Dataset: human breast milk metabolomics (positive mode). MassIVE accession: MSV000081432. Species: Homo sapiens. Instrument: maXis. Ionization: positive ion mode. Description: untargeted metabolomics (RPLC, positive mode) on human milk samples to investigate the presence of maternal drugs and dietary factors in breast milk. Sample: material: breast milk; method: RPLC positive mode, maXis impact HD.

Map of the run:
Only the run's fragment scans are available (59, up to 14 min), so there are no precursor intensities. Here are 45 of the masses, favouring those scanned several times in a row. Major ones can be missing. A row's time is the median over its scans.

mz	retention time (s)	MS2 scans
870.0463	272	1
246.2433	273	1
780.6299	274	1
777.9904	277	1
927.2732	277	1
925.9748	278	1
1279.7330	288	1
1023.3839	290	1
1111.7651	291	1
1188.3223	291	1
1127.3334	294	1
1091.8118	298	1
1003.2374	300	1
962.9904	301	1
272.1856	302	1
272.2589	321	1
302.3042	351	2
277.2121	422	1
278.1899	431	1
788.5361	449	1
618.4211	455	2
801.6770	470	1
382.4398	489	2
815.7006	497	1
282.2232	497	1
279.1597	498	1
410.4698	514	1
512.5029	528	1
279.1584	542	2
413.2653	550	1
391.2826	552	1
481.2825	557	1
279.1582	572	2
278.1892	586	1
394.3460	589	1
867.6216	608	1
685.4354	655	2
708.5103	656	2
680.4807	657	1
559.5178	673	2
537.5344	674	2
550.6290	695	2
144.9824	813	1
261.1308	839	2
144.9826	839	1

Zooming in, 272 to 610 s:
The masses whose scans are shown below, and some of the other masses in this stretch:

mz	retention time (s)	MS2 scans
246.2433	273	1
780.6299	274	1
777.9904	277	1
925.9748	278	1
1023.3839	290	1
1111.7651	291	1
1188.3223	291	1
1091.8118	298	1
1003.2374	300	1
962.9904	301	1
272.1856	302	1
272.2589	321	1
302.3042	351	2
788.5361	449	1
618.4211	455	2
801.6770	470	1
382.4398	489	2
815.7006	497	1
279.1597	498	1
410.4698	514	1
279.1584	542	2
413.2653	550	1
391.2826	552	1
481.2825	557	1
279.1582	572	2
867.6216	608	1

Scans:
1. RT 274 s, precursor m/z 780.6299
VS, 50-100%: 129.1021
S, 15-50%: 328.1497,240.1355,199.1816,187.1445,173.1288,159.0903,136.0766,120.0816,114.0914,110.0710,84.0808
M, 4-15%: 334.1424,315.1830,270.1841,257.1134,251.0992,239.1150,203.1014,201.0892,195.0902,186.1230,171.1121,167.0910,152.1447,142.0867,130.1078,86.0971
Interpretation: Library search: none. No confident formula. Low-mass fragments fit 152.1447 C10H18N+, 120.0816 C8H10N+, 86.0971 C5H12N+, 84.0808 C5H10N+. Commonly read as 120.0816 (phenylalanine immonium), 84.0808 (lysine or pipecolate immonium), though other structures fit.

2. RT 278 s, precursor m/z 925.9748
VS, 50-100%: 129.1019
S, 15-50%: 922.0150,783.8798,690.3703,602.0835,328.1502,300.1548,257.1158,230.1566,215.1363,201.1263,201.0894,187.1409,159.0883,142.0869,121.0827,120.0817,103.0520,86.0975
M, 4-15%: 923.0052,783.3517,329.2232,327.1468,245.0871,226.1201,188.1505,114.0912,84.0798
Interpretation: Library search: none. No confident formula. Low-mass fragments fit 120.0817 C8H10N+, 86.0975 C5H12N+, 84.0798 C5H10N+. Commonly read as 120.0817 (phenylalanine immonium), 86.0975 (leucine or isoleucine immonium), though other structures fit.

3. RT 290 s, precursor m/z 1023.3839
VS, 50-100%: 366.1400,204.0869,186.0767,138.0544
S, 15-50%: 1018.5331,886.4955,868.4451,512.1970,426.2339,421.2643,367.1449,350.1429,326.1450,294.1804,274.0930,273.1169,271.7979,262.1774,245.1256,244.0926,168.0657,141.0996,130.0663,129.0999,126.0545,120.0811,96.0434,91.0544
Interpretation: Ion formula probably C40H67N2O28+.
Peak assignments: 91.0544 C7H7+; 96.0434 C5H6NO+; 120.0811 C8H10N+; 126.0545 C6H8NO2+; 130.0663 C9H8N+; 138.0544 C7H8NO2+; 168.0657 C8H10NO3+; 186.0767 C8H12NO4+; 204.0869 C8H14NO5+; 273.1169 C9H21O9+; 274.0930 C11H16NO7+; 326.1450 C12H24NO9+; 366.1400 C14H24NO10+; 421.2643 C30H33N2+; 426.2339 C18H36NO10+

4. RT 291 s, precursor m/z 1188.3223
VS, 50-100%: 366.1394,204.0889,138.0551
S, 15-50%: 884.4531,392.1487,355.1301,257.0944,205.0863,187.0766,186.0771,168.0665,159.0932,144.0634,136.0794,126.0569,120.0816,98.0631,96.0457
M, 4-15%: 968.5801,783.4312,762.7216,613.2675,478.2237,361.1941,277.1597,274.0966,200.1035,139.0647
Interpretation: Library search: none. No confident formula. Low-mass fragments fit 126.0569 C6H8NO2+, 120.0816 C8H10N+. Commonly read as 120.0816 (phenylalanine immonium), though other structures fit.

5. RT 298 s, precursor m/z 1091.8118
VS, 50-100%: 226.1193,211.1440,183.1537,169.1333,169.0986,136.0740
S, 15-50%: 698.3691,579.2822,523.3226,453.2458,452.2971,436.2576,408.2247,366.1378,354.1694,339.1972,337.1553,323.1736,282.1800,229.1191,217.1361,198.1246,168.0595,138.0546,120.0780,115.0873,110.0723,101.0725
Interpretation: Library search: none. No confident formula. Low-mass fragments fit 115.0873 C5H11N2O+, 101.0725 C4H9N2O+.

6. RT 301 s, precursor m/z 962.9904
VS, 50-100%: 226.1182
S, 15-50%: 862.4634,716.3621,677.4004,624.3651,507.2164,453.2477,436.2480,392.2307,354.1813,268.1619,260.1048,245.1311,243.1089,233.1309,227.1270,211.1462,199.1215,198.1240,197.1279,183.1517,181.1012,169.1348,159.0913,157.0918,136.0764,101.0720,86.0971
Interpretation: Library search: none. No confident formula. Low-mass fragments fit 101.0720 C4H9N2O+, 86.0971 C5H12N+. Commonly read as 86.0971 (leucine or isoleucine immonium), though other structures fit.

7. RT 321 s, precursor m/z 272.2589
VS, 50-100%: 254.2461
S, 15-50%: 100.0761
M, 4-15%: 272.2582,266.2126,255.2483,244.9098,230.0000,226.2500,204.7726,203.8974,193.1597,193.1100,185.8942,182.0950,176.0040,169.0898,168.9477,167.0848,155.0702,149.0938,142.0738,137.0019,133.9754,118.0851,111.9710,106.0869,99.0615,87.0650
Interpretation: Composition C16H34NO2+; not identified further.
Peak assignments: 100.0761 C5H10NO+ (loss of C11H24O); 106.0869 C4H12NO2+ (loss of C12H22); 118.0851 C5H12NO2+ (loss of C11H22); 254.2461 C16H32NO+ (loss of H2O); 272.2582 C16H34NO2+ (precursor)

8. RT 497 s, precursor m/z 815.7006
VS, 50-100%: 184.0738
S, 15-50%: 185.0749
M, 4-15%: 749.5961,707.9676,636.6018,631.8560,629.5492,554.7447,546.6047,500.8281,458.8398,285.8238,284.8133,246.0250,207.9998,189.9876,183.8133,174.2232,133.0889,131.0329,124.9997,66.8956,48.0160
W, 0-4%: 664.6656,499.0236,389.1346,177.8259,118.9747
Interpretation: SM 42:1;O2, C47H95N2O6P, [M+H]+; sphingomyelin by its class-specific fragments.
Peak assignments: 184.0738 C5H15NO4P+; 207.9998 C5H7NO6P+

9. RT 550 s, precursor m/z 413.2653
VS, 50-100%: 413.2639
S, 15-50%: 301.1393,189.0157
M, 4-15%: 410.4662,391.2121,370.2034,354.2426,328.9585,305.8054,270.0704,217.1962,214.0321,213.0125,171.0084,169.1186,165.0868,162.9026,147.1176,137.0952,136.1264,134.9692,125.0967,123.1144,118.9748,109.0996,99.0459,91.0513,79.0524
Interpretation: Ion formula probably C24H38NaO4+. This ion alone may not settle the call.
Peak assignments: 99.0459 C5H7O2+; 118.9748 C4NaO3+; 125.0967 C8H13O+; 134.9692 C4NaO4+; 147.1176 C11H15+; 169.1186 C8H18NaO2+; 189.0157 C8H6NaO4+; 217.1962 C16H25+ (loss of C8H13NaO4); 301.1393 C16H22NaO4+ (loss of C8H16); 413.2639 C24H38NaO4+ (precursor)

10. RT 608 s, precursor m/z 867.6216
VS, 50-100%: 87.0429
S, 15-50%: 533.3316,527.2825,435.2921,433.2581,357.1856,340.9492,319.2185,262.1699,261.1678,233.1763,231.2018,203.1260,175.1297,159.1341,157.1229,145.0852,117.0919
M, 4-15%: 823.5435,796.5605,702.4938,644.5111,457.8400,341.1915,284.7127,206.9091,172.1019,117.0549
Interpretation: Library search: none. No confident formula. Low-mass fragments fit 117.0549 C5H9O3+, 87.0429 C4H7O2+.

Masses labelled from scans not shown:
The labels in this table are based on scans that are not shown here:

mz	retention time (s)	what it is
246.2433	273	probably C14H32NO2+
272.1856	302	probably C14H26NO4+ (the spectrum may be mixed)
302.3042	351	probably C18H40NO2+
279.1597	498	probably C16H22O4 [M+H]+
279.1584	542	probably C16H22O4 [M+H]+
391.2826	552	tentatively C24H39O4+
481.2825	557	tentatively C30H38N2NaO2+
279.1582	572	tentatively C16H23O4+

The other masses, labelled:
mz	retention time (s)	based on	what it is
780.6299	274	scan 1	unlabelled
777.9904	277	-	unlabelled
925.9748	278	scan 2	unlabelled
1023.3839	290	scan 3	tentatively C40H67N2O28+
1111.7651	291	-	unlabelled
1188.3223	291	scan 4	unlabelled
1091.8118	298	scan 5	unlabelled
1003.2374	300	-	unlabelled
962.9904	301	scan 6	unlabelled
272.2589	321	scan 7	C16H34NO2+
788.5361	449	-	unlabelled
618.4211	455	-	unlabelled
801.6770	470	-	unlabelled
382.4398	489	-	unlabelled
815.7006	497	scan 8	SM 42:1;O2, C47H95N2O6P [M+H]+
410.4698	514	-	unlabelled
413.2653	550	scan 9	tentatively C24H38NaO4+
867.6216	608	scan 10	unlabelled